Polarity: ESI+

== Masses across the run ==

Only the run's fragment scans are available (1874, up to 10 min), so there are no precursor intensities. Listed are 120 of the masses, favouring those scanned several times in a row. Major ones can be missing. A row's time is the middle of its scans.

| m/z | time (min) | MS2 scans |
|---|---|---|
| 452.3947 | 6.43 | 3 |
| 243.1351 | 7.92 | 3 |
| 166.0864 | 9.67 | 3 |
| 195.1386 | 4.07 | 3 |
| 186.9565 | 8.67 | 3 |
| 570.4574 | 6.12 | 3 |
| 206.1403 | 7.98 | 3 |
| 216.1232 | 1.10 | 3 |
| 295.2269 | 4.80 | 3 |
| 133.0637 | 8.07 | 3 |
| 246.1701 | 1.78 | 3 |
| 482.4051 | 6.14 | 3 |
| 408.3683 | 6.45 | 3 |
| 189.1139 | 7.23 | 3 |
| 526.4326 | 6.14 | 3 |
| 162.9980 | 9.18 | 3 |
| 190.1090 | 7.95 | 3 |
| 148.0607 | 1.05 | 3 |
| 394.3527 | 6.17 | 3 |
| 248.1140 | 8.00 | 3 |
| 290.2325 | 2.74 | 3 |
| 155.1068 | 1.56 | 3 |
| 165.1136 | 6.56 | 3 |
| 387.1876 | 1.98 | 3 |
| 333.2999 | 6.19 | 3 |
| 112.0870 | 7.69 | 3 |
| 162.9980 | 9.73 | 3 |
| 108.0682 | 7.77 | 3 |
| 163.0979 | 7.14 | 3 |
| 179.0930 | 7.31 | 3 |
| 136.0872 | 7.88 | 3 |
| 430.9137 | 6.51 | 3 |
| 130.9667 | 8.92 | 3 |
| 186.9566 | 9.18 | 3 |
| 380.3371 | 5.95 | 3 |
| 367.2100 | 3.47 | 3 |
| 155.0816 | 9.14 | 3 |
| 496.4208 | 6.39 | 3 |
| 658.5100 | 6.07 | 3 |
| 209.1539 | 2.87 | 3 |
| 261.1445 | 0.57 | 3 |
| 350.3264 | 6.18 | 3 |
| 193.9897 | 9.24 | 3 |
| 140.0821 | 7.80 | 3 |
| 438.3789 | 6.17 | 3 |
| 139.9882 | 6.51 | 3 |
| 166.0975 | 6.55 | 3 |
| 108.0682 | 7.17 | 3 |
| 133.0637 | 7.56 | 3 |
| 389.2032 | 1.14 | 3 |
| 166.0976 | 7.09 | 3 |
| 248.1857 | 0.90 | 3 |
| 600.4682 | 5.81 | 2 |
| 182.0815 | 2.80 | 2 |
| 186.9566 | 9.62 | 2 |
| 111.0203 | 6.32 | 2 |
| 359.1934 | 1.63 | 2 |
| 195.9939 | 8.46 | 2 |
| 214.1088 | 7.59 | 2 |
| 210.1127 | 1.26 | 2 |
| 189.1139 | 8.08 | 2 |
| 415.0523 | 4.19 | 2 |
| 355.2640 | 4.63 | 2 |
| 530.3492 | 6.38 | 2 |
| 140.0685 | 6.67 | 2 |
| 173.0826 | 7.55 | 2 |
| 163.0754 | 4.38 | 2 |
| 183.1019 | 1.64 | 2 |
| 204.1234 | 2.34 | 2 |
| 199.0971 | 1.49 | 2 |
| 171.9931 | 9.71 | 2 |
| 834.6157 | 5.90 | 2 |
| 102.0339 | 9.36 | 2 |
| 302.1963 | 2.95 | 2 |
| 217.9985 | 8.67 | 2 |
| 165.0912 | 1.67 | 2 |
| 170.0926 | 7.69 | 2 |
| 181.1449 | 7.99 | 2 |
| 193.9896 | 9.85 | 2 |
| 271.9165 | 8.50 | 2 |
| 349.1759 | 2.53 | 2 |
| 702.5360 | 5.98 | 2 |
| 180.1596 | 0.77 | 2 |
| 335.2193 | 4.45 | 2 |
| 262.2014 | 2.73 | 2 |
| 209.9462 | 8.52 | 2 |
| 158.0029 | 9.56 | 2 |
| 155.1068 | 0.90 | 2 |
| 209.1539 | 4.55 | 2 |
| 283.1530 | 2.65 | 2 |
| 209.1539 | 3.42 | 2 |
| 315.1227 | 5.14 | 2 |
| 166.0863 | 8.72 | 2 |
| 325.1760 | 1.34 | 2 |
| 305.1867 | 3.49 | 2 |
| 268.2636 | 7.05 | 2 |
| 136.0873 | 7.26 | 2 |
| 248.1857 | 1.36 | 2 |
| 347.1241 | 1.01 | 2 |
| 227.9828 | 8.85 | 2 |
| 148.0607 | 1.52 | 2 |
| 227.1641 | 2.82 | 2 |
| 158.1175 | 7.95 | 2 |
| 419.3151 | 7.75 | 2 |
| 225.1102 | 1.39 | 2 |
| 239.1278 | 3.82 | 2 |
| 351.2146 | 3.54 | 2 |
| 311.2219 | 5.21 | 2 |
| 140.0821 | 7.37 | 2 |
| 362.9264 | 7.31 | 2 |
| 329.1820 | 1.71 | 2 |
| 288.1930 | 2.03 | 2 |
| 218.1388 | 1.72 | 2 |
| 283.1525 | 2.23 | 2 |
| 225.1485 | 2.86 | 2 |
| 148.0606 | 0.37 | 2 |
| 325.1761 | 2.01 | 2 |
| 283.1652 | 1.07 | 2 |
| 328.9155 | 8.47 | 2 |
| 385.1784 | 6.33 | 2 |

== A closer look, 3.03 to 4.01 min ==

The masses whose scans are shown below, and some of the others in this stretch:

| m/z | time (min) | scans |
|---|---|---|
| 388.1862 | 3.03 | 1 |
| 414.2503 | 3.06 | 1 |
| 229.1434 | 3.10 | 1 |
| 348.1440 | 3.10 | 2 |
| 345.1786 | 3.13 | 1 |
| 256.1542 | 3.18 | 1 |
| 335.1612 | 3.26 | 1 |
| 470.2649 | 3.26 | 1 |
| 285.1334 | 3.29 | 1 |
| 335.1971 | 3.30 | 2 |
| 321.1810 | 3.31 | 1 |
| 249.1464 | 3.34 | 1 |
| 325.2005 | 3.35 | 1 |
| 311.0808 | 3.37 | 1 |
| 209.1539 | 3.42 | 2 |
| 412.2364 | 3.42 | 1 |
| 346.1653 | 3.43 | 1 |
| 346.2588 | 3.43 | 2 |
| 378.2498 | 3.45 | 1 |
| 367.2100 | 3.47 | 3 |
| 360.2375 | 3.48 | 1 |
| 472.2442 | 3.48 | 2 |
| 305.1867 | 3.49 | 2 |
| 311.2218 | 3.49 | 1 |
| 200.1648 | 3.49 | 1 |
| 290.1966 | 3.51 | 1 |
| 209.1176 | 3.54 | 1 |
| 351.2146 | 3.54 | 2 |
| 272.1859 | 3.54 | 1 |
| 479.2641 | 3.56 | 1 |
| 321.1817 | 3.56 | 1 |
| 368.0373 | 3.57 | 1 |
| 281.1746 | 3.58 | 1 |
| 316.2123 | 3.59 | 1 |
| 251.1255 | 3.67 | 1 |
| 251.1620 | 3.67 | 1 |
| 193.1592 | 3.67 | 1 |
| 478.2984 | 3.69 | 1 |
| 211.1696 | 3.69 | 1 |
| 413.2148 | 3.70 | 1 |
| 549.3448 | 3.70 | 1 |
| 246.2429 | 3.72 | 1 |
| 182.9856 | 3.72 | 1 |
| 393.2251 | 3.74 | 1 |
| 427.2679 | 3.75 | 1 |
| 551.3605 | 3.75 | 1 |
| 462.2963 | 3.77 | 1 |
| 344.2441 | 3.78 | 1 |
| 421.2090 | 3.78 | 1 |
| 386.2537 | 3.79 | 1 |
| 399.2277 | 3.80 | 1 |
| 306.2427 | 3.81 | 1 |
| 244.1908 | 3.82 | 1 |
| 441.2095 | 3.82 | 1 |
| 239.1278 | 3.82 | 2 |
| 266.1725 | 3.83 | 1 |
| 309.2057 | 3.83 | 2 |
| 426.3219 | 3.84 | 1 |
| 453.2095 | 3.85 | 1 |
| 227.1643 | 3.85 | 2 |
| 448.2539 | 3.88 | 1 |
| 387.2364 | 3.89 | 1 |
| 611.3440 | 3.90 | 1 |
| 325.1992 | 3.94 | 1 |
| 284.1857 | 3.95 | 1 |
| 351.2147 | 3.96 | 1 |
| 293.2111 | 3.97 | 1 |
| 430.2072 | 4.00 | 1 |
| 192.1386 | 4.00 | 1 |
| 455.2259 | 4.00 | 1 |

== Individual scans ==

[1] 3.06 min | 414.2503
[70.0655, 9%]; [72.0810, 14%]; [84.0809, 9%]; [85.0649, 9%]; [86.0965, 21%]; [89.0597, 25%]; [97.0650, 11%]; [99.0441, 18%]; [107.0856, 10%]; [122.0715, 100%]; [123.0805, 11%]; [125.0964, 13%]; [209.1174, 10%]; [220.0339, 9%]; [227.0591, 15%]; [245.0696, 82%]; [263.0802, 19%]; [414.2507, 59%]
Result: Small ions: 125.0964 C8H13O+, 123.0805 C8H11O+, 122.0715 C6H8N3+, 107.0856 C8H11+, 99.0441 C5H7O2+, 97.0650 C6H9O+, 89.0597 C4H9O2+, 86.0965 C5H12N+, 85.0649 C5H9O+, 84.0809 C5H10N+, 72.0810 C4H10N+, 70.0655 C4H8N+. Possible markers: 89.0597 (polyethylene glycol unit), 86.0965 (leucine or isoleucine immonium).

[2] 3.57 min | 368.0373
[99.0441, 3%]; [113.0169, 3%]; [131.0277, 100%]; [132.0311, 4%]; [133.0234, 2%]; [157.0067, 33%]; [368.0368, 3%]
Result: [M+H]+ of C14H13N3O5S2; best candidate, uncertain: 5'-hydroxymethyl-5'-desmethylmeloxicam, CN1C(C(=O)Nc2ncc(CO)s2)=C(O)c2ccccc2S1(=O)=O. (p = 0.69).
Ranked candidates for C14H13N3O5S2 [M+H]+: 69% 5'-hydroxymethyl-5'-desmethylmeloxicam, CN1C(C(=O)Nc2ncc(CO)s2)=C(O)c2ccccc2S1(=O)=O | 4% Cc1cnc(N(O)C(=O)C2=C(O)c3ccccc3S(=O)(=O)N2C)s1 | 27% something else
Assigned peaks: m/z 131.0277 C4H7N2OS+ | m/z 157.0067 C5H5N2O2S+ | m/z 368.0368 C14H14N3O5S2+ precursor

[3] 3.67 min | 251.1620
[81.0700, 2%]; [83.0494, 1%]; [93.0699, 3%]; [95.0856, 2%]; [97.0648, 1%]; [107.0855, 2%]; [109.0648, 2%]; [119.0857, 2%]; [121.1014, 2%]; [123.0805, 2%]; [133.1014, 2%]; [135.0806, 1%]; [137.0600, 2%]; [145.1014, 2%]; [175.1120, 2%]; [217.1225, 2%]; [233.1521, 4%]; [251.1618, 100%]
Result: Best ion formula, uncertain: C13H24NaO3+. (p = 0.81).
Assigned peaks: m/z 81.0700 C6H9+ | m/z 83.0494 C5H7O+ | m/z 93.0699 C7H9+ | m/z 95.0856 C7H11+ | m/z 97.0648 C6H9O+ | m/z 107.0855 C8H11+ | m/z 109.0648 C7H9O+ | m/z 119.0857 C9H11+ | m/z 121.1014 C9H13+ | m/z 123.0805 C8H11O+ | m/z 133.1014 C10H13+ | m/z 135.0806 C9H11O+ | m/z 145.1014 C11H13+ | m/z 233.1521 C13H22NaO2+ | m/z 251.1618 C13H24NaO3+ precursor

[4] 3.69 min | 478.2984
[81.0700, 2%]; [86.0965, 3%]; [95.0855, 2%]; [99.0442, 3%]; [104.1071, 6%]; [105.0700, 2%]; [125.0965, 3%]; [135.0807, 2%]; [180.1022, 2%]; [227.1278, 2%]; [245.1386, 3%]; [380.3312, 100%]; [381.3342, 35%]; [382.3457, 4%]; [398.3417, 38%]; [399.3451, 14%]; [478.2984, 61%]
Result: Best ion formula, uncertain: C27H44NO4S+. (p = 0.63).
Assigned peaks: m/z 104.1071 C5H14NO+ | m/z 380.3312 C27H42N+ | m/z 398.3417 C27H44NO+ | m/z 478.2984 C27H44NO4S+ precursor

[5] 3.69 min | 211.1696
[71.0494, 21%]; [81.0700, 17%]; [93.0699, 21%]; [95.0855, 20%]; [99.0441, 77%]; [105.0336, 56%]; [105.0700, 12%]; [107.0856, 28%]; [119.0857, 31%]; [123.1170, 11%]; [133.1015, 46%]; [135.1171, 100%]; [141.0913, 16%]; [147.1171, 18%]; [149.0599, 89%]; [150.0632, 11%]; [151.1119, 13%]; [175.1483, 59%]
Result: Likely formula C13H22O2 ([M+H]+, ion C13H23O2+). (p = 0.99).
Assigned peaks: m/z 71.0494 C4H7O+ | m/z 81.0700 C6H9+ | m/z 93.0699 C7H9+ | m/z 95.0855 C7H11+ | m/z 99.0441 C5H7O2+ | m/z 105.0700 C8H9+ | m/z 107.0856 C8H11+ | m/z 123.1170 C9H15+ | m/z 133.1015 C10H13+ | m/z 135.1171 C10H15+ | m/z 141.0913 C8H13O2+ | m/z 147.1171 C11H15+ | m/z 151.1119 C10H15O+ | m/z 175.1483 C13H19+

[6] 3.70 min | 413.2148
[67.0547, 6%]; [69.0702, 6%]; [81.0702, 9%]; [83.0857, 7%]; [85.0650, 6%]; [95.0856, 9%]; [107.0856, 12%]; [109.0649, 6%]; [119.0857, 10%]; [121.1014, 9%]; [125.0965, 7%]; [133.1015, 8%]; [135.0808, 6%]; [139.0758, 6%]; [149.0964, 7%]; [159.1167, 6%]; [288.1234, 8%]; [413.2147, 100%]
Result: Likely formula C19H34O8 ([M+Na]+, ion C19H34NaO8+). This scan alone may not settle the call. (p = 0.76).
Assigned peaks: m/z 67.0547 C5H7+ | m/z 69.0702 C5H9+ | m/z 81.0702 C6H9+ | m/z 83.0857 C6H11+ | m/z 85.0650 C5H9O+ | m/z 95.0856 C7H11+ | m/z 107.0856 C8H11+ | m/z 109.0649 C7H9O+ | m/z 119.0857 C9H11+ | m/z 121.1014 C9H13+ | m/z 125.0965 C8H13O+ | m/z 133.1015 C10H13+ | m/z 135.0808 C9H11O+ | m/z 139.0758 C8H11O2+ | m/z 149.0964 C10H13O+ | m/z 159.1167 C12H15+ | m/z 413.2147 C19H34NaO8+ precursor

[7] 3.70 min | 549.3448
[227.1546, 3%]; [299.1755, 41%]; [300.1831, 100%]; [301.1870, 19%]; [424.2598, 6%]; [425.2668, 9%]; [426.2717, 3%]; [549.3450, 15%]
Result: Likely formula C32H44N4O4 ([M+H]+, ion C32H45N4O4+). This scan alone may not settle the call. (p = 0.84).
Assigned peaks: m/z 299.1755 C18H23N2O2+ | m/z 300.1831 C18H24N2O2+• | m/z 424.2598 C25H34N3O3+ | m/z 549.3450 C32H45N4O4+ precursor

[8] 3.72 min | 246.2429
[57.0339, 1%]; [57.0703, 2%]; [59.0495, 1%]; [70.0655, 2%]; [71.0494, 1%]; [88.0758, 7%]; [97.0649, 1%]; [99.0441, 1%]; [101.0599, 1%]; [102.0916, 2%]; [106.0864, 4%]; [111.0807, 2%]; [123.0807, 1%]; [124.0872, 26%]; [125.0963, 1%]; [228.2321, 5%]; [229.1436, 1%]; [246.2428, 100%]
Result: The ion is C14H32NO2+.

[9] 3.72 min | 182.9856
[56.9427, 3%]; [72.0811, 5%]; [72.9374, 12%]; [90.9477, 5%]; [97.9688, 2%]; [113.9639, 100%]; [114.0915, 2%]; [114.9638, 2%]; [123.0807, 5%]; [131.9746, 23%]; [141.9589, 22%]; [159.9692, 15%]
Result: Reads as inorganic or metal-containing ion. (p = 0.80)

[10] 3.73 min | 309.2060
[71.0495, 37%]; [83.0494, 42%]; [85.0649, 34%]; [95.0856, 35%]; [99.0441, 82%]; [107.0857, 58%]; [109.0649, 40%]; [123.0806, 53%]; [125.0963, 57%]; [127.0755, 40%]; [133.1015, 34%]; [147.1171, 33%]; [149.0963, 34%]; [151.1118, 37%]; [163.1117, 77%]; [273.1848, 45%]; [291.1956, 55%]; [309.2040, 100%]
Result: The ion is C18H29O4+. (p = 0.99).
Assigned peaks: m/z 71.0495 C4H7O+ | m/z 83.0494 C5H7O+ | m/z 85.0649 C5H9O+ | m/z 95.0856 C7H11+ | m/z 99.0441 C5H7O2+ | m/z 107.0857 C8H11+ | m/z 109.0649 C7H9O+ | m/z 123.0806 C8H11O+ | m/z 125.0963 C8H13O+ | m/z 127.0755 C7H11O2+ | m/z 133.1015 C10H13+ | m/z 147.1171 C11H15+ | m/z 149.0963 C10H13O+ | m/z 151.1118 C10H15O+ | m/z 163.1117 C11H15O+ | m/z 273.1848 C18H25O2+ | m/z 291.1956 C18H27O3+ | m/z 309.2040 C18H29O4+ precursor

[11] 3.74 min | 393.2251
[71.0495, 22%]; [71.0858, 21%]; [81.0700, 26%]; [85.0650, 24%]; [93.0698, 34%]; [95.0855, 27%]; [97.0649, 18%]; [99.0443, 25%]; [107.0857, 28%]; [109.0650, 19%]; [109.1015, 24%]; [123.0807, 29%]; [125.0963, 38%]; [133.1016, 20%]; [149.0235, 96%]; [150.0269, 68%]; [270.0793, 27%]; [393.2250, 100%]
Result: Best ion formula, uncertain: C20H34NaO6+. This scan alone may not settle the call. (p = 0.83).
Ranked candidates for C20H34O6 [M+Na]+: 19% TXB2, CCCCCC(O)C=CC1OC(O)CC(O)C1CC=CCCCC(=O)O | 4% prostaglandin G1, CCCCCC(C=CC1C2CC(OO2)C1CCCCCCC(=O)O)OO | 77% something else
Assigned peaks: m/z 71.0495 C4H7O+ | m/z 71.0858 C5H11+ | m/z 81.0700 C6H9+ | m/z 85.0650 C5H9O+ | m/z 93.0698 C7H9+ | m/z 95.0855 C7H11+ | m/z 97.0649 C6H9O+ | m/z 99.0443 C5H7O2+ | m/z 107.0857 C8H11+ | m/z 109.0650 C7H9O+ | m/z 109.1015 C8H13+ | m/z 123.0807 C8H11O+ | m/z 125.0963 C8H13O+ | m/z 133.1016 C10H13+ | m/z 149.0235 C8H5O3+ | m/z 393.2250 C20H34NaO6+ precursor

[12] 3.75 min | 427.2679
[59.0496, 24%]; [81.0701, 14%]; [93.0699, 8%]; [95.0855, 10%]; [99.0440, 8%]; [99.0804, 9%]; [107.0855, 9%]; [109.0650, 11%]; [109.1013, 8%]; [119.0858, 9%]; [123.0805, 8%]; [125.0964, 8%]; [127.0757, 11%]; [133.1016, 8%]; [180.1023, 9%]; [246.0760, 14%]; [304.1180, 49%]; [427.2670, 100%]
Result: Best ion formula, uncertain: C21H40NaO7+. This ion alone may not settle the call. (p = 0.62).
Assigned peaks: m/z 59.0496 C3H7O+ | m/z 81.0701 C6H9+ | m/z 93.0699 C7H9+ | m/z 95.0855 C7H11+ | m/z 99.0440 C5H7O2+ | m/z 99.0804 C6H11O+ | m/z 107.0855 C8H11+ | m/z 109.0650 C7H9O+ | m/z 109.1013 C8H13+ | m/z 119.0858 C9H11+ | m/z 123.0805 C8H11O+ | m/z 125.0964 C8H13O+ | m/z 127.0757 C7H11O2+ | m/z 133.1016 C10H13+ | m/z 427.2670 C21H40NaO7+ precursor

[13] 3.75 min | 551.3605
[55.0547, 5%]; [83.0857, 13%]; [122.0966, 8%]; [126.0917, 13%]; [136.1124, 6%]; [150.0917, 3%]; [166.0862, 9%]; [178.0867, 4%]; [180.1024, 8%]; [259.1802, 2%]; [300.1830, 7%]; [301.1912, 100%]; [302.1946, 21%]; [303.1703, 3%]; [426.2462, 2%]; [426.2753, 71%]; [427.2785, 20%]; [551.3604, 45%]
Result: Best ion formula, uncertain: C32H47N4O4+. (p = 0.50).
Assigned peaks: m/z 55.0547 C4H7+ | m/z 83.0857 C6H11+ | m/z 122.0966 C8H12N+ | m/z 126.0917 C7H12NO+ | m/z 136.1124 C9H14N+ | m/z 166.0862 C9H12NO2+ | m/z 178.0867 C10H12NO2+ | m/z 180.1024 C10H14NO2+ | m/z 301.1912 C18H25N2O2+ | m/z 426.2753 C25H36N3O3+ | m/z 551.3604 C32H47N4O4+ precursor

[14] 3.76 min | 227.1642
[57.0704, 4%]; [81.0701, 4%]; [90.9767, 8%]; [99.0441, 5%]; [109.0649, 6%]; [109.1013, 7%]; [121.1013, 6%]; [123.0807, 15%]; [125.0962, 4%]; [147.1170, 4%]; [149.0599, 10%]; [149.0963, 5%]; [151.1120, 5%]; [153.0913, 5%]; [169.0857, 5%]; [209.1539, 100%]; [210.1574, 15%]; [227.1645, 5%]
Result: The ion is C13H23O3+. (p = 1.00).
Assigned peaks: m/z 81.0701 C6H9+ | m/z 99.0441 C5H7O2+ | m/z 109.0649 C7H9O+ | m/z 109.1013 C8H13+ | m/z 121.1013 C9H13+ | m/z 123.0807 C8H11O+ | m/z 149.0963 C10H13O+ | m/z 151.1120 C10H15O+ | m/z 153.0913 C9H13O2+ | m/z 169.0857 C9H13O3+ | m/z 209.1539 C13H21O2+ | m/z 227.1645 C13H23O3+ precursor

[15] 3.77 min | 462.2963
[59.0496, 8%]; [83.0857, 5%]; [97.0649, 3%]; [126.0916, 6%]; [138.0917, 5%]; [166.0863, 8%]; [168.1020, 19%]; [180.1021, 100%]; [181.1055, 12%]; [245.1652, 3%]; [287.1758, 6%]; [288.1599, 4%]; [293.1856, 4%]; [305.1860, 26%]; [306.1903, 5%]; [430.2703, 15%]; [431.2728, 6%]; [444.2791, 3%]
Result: Ranked ion formulas (unconfirmed): C25H40N3O5+ 0.62. Top candidate: [M+H]+ of C25H39N3O5. Assuming C25H40N3O5+: assigned ions: 430.2703 C24H36N3O4+, 305.1860 C17H25N2O3+, 293.1856 C16H25N2O3+, 288.1599 C17H22NO3+, 287.1758 C17H23N2O2+, 180.1021 C10H14NO2+, 168.1020 C9H14NO2+, 166.0863 C9H12NO2+, 138.0917 C8H12NO+, 126.0916 C7H12NO+, 83.0857 C6H11+, 59.0496 C3H7O+. Precursor loses CH4O to 430.2703.

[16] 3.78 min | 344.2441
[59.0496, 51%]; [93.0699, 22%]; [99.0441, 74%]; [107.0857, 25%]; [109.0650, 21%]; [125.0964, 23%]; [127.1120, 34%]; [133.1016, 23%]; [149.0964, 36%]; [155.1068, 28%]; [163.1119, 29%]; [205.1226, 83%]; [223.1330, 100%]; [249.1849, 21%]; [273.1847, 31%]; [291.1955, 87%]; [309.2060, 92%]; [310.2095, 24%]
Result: Likely formula C18H30O5 ([M+NH4]+, ion C18H34NO5+). (p = 0.88).
Assigned peaks: m/z 59.0496 C3H7O+ | m/z 93.0699 C7H9+ | m/z 99.0441 C5H7O2+ | m/z 107.0857 C8H11+ | m/z 109.0650 C7H9O+ | m/z 125.0964 C8H13O+ | m/z 127.1120 C8H15O+ | m/z 133.1016 C10H13+ | m/z 149.0964 C10H13O+ | m/z 155.1068 C9H15O2+ | m/z 163.1119 C11H15O+ | m/z 249.1849 C16H25O2+ | m/z 273.1847 C18H25O2+ | m/z 291.1955 C18H27O3+ | m/z 309.2060 C18H29O4+

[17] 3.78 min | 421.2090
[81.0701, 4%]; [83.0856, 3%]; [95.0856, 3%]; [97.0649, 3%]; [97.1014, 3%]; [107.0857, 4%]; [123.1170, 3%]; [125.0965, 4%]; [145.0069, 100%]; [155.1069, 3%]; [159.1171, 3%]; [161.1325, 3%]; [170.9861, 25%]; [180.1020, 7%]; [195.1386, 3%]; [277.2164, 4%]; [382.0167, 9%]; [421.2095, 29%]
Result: Best ion formula, uncertain: C23H30N2NaO4+. This scan alone may not settle the call. Much of the strong signal is not assigned to this ion.

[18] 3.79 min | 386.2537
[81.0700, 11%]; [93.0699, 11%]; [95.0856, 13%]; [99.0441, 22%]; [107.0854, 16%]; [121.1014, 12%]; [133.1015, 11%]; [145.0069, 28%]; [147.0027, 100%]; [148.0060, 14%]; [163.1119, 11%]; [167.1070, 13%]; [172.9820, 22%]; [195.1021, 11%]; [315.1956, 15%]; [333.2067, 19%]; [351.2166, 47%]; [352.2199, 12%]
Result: Likely formula C20H32O6 ([M+NH4]+, ion C20H36NO6+). (p = 0.90).
Assigned peaks: m/z 81.0700 C6H9+ | m/z 93.0699 C7H9+ | m/z 95.0856 C7H11+ | m/z 99.0441 C5H7O2+ | m/z 107.0854 C8H11+ | m/z 121.1014 C9H13+ | m/z 133.1015 C10H13+ | m/z 163.1119 C11H15O+ | m/z 167.1070 C10H15O2+ | m/z 195.1021 C11H15O3+ | m/z 315.1956 C20H27O3+ | m/z 333.2067 C20H29O4+ | m/z 351.2166 C20H31O5+

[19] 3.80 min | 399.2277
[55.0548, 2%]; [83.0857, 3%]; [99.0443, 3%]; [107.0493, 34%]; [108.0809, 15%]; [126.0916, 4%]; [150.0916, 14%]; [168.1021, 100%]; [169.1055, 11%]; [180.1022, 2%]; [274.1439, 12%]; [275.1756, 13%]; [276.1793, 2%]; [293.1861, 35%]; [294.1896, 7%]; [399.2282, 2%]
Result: Likely formula C23H30N2O4 ([M+H]+, ion C23H31N2O4+). (p = 0.85).
Assigned peaks: m/z 107.0493 C7H7O+ | m/z 108.0809 C7H10N+ | m/z 126.0916 C7H12NO+ | m/z 150.0916 C9H12NO+ | m/z 168.1021 C9H14NO2+ | m/z 274.1439 C16H20NO3+ | m/z 275.1756 C16H23N2O2+ | m/z 293.1861 C16H25N2O3+ | m/z 399.2282 C23H31N2O4+ precursor

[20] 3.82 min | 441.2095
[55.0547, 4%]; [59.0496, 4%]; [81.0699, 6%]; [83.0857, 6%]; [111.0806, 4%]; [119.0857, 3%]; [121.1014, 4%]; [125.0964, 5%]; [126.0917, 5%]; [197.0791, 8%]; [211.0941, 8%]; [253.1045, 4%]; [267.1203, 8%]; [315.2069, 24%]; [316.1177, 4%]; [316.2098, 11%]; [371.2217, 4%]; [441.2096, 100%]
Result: Likely formula C20H34O9 ([M+Na]+, ion C20H34NaO9+). (p = 0.90).
Assigned peaks: m/z 55.0547 C4H7+ | m/z 59.0496 C3H7O+ | m/z 81.0699 C6H9+ | m/z 83.0857 C6H11+ | m/z 111.0806 C7H11O+ | m/z 119.0857 C9H11+ | m/z 121.1014 C9H13+ | m/z 125.0964 C8H13O+ | m/z 197.0791 C8H14NaO4+ | m/z 211.0941 C9H16NaO4+ | m/z 253.1045 C11H18NaO5+ | m/z 267.1203 C12H20NaO5+ | m/z 441.2096 C20H34NaO9+ precursor

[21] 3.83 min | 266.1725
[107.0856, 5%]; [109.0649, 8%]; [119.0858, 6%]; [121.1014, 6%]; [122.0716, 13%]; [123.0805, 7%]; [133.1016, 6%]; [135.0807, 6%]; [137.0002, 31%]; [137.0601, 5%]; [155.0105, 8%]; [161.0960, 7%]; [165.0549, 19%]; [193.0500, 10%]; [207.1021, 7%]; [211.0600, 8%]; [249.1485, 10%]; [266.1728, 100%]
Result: Unassigned.

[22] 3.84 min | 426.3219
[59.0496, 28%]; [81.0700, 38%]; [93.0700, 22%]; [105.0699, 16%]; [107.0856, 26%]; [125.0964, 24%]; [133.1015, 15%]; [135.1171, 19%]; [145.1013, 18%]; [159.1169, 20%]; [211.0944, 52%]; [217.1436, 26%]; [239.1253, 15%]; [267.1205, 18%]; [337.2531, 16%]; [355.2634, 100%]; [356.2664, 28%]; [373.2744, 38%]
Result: Likely formula C24H40O5 ([M+NH4]+, ion C24H44NO5+). (p = 0.99).
Ranked candidates for C24H40O5 [M+NH4]+: 6% 3alpha,11beta,12beta-Trihydroxy-5beta-cholan-24-oic Acid, CC(CCC(=O)O)C1CCC2C3CCC4CC(O)CCC4(C)C3C(O)C(O)C12C | 6% CC(CCC(=O)O)C1CC(O)C2C3CCC4CC(O)CCC4(C)C3C(O)CC12C | 5% CC(CCC(=O)O)C1CCC2C3C(O)CC4CC(O)CCC4(C)C3C(O)CC12C | 4% avicholic acid, CC(CCC(=O)O)C1C(O)CC2C3C(O)CC4CC(O)CCC4(C)C3CCC21C | 4% CC(CCC(=O)O)C1C(O)CC2C3C(O)CC4CCCCC4(C)C3CC(O)C21C | 75% something else
Assigned peaks: m/z 59.0496 C3H7O+ | m/z 81.0700 C6H9+ | m/z 93.0700 C7H9+ | m/z 105.0699 C8H9+ | m/z 107.0856 C8H11+ | m/z 125.0964 C8H13O+ | m/z 133.1015 C10H13+ | m/z 135.1171 C10H15+ | m/z 145.1013 C11H13+ | m/z 159.1169 C12H15+ | m/z 217.1436 C11H21O4+ | m/z 337.2531 C24H33O+ | m/z 355.2634 C24H35O2+ | m/z 373.2744 C24H37O3+

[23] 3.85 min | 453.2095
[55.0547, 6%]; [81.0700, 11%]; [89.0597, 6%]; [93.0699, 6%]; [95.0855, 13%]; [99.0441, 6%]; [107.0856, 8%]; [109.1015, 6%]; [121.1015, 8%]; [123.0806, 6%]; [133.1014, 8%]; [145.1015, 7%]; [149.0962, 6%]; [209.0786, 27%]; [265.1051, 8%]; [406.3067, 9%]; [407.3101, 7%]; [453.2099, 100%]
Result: Best ion formula, uncertain: C21H34NaO9+. (p = 0.83).
Assigned peaks: m/z 55.0547 C4H7+ | m/z 81.0700 C6H9+ | m/z 89.0597 C4H9O2+ | m/z 93.0699 C7H9+ | m/z 95.0855 C7H11+ | m/z 99.0441 C5H7O2+ | m/z 107.0856 C8H11+ | m/z 109.1015 C8H13+ | m/z 121.1015 C9H13+ | m/z 123.0806 C8H11O+ | m/z 133.1014 C10H13+ | m/z 145.1015 C11H13+ | m/z 149.0962 C10H13O+ | m/z 209.0786 C9H14NaO4+ | m/z 265.1051 C12H18NaO5+ | m/z 453.2099 C21H34NaO9+ precursor

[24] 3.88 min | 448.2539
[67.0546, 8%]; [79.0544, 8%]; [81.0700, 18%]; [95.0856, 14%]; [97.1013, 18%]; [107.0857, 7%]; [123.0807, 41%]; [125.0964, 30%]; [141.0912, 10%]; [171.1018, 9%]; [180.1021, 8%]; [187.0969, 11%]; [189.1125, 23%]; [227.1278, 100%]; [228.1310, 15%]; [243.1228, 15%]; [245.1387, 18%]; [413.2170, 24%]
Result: Best ion formula, uncertain: C21H38NO9+.
Assigned peaks: m/z 67.0546 C5H7+ | m/z 79.0544 C6H7+ | m/z 81.0700 C6H9+ | m/z 95.0856 C7H11+ | m/z 97.1013 C7H13+ | m/z 107.0857 C8H11+ | m/z 123.0807 C8H11O+ | m/z 125.0964 C8H13O+ | m/z 141.0912 C8H13O2+ | m/z 171.1018 C9H15O3+ | m/z 180.1021 C10H14NO2+ | m/z 187.0969 C9H15O4+ | m/z 189.1125 C9H17O4+ | m/z 227.1278 C12H19O4+ | m/z 243.1228 C12H19O5+ | m/z 245.1387 C12H21O5+ | m/z 413.2170 C21H33O8+

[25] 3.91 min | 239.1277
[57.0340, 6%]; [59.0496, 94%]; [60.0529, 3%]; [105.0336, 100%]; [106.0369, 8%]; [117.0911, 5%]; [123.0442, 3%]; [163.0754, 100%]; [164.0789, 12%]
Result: Likely formula C13H18O4 ([M+H]+, ion C13H19O4+). (p = 0.99).
Ranked candidates for C13H18O4 [M+H]+: 5% 1-(1-hydroxypropan-2-yloxy)propan-2-yl benzoate, CC(CO)OCC(C)OC(=O)c1ccccc1 | 4% 3-(3-hydroxypropoxy)propyl benzoate, O=C(OCCCOCCCO)c1ccccc1 | 3% 1-(2-hydroxypropoxy)propan-2-yl benzoate, CC(O)COCC(C)OC(=O)c1ccccc1 | 88% something else
Assigned peaks: m/z 57.0340 C3H5O+ | m/z 59.0496 C3H7O+ | m/z 105.0336 C7H5O+ | m/z 117.0911 C6H13O2+ | m/z 163.0754 C10H11O2+

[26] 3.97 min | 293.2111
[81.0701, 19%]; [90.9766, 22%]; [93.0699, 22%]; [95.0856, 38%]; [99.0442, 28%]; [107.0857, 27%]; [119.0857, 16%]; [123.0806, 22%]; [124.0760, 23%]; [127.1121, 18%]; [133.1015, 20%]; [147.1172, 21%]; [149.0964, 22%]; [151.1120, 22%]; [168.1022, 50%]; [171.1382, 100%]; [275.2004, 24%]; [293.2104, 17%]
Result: The ion is C18H29O3+. (p = 1.00).
Assigned peaks: m/z 81.0701 C6H9+ | m/z 93.0699 C7H9+ | m/z 95.0856 C7H11+ | m/z 99.0442 C5H7O2+ | m/z 107.0857 C8H11+ | m/z 119.0857 C9H11+ | m/z 123.0806 C8H11O+ | m/z 127.1121 C8H15O+ | m/z 133.1015 C10H13+ | m/z 147.1172 C11H15+ | m/z 149.0964 C10H13O+ | m/z 151.1120 C10H15O+ | m/z 171.1382 C10H19O2+ | m/z 275.2004 C18H27O2+ | m/z 293.2104 C18H29O3+ precursor

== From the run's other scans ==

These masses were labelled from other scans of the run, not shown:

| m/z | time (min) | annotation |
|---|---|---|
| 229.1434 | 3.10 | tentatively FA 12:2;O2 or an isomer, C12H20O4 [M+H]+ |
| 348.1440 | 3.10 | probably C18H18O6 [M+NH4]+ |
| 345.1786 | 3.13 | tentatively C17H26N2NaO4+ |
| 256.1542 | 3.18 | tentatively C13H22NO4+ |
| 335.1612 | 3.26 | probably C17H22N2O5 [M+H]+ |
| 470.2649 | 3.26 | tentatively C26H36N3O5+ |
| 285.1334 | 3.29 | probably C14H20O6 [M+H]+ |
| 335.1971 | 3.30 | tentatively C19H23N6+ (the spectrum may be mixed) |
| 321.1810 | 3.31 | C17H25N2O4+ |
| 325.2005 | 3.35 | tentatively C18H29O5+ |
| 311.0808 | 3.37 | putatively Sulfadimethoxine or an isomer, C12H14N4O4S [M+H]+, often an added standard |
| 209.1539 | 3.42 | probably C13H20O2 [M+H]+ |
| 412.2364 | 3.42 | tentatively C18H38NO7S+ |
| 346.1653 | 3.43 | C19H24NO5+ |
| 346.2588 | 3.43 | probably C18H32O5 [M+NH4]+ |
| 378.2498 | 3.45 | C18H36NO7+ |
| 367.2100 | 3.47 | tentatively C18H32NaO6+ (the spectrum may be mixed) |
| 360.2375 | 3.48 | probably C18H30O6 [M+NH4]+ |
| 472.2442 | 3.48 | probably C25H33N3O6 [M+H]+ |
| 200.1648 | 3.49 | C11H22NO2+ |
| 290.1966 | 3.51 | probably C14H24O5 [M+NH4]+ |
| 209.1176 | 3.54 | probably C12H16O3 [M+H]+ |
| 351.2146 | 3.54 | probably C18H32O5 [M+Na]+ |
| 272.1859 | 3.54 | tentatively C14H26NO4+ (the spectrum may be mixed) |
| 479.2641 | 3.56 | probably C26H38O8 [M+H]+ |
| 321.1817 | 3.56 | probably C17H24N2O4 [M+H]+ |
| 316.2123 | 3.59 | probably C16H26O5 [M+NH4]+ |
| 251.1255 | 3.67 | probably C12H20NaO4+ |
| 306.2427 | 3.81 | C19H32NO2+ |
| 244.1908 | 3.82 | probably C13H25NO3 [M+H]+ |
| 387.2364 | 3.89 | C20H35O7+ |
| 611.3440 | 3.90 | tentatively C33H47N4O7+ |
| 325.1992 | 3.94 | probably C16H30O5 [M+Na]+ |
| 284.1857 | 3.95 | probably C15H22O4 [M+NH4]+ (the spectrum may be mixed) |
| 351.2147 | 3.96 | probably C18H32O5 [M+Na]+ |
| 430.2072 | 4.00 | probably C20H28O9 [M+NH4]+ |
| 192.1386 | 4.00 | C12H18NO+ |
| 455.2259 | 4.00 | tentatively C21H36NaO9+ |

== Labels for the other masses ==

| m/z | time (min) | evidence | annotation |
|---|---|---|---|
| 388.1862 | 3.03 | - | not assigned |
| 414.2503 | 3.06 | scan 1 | not assigned |
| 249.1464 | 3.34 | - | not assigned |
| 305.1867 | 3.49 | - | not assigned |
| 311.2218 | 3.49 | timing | probably [M+H-H2O]+ of the molecule that gives 346.2588 (C18H32O5) |
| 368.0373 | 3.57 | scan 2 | tentatively 5'-hydroxymethyl-5'-desmethylmeloxicam, C14H13N3O5S2 [M+H]+ |
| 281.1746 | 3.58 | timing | probably [M+H-H2O]+ of the molecule that gives 316.2123 (C16H26O5) |
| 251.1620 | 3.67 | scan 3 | tentatively C13H24NaO3+ |
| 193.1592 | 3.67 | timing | probably [M+H-H2O]+ of the molecule that gives 211.1696 (C13H22O2) |
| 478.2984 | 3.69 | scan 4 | tentatively C27H44NO4S+ |
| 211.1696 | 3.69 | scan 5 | probably C13H22O2 [M+H]+ |
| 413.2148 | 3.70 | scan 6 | probably C19H34O8 [M+Na]+ |
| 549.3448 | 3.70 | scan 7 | probably C32H44N4O4 [M+H]+ |
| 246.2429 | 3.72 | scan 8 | probably C14H32NO2+ |
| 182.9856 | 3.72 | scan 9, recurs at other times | probably an inorganic or metal-containing ion (perhaps background, or a peak's tail) |
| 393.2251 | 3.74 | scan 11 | tentatively C20H34NaO6+ |
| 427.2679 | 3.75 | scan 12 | tentatively C21H40NaO7+ |
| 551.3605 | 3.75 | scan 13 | tentatively C32H47N4O4+ |
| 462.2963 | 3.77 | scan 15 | not assigned |
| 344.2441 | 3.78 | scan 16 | probably C18H30O5 [M+NH4]+ |
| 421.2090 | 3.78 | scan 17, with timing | probably [M+Na]+ of the molecule that gives 399.2277 (C23H30N2O4) |
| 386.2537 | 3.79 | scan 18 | probably C20H32O6 [M+NH4]+ |
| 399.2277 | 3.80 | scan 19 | probably C23H30N2O4 [M+H]+ |
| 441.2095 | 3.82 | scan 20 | probably C20H34O9 [M+Na]+ |
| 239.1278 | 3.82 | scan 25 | probably C13H18O4 [M+H]+ |
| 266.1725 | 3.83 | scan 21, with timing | probably [M+Na]+ of the molecule that gives 244.1908 (C13H25NO3) |
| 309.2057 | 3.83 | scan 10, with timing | probably [M+H-H2O]+ of the molecule that gives 344.2441 (C18H30O5) |
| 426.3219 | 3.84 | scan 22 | probably C24H40O5 [M+NH4]+ |
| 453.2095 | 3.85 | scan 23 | tentatively C21H34NaO9+ |
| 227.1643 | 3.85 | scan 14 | C13H23O3+ |
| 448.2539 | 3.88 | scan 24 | tentatively C21H38NO9+ |
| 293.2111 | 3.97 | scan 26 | C18H29O3+ |

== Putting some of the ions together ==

- At 3.43 min, 2 masses probably come from one molecule, C18H32O5: 346.2588 [M+NH4]+ and 311.2218 [M+H-H2O]+.
- At 3.59 min, 2 masses probably come from one molecule, C16H26O5: 316.2123 [M+NH4]+ and 281.1746 [M+H-H2O]+.
- At 3.69 min, 2 masses probably come from one molecule, C13H22O2: 211.1696 [M+H]+ and 193.1592 [M+H-H2O]+.
- At 3.78 min, 2 masses probably come from one molecule, C18H30O5: 344.2441 [M+NH4]+ and 309.2057 [M+H-H2O]+.
- At 3.80 min, 2 masses probably come from one molecule, C23H30N2O4: 399.2277 [M+H]+ and 421.2090 [M+Na]+.
- At 3.82 min, 2 masses probably come from one molecule, C13H25NO3: 244.1908 [M+H]+ and 266.1725 [M+Na]+.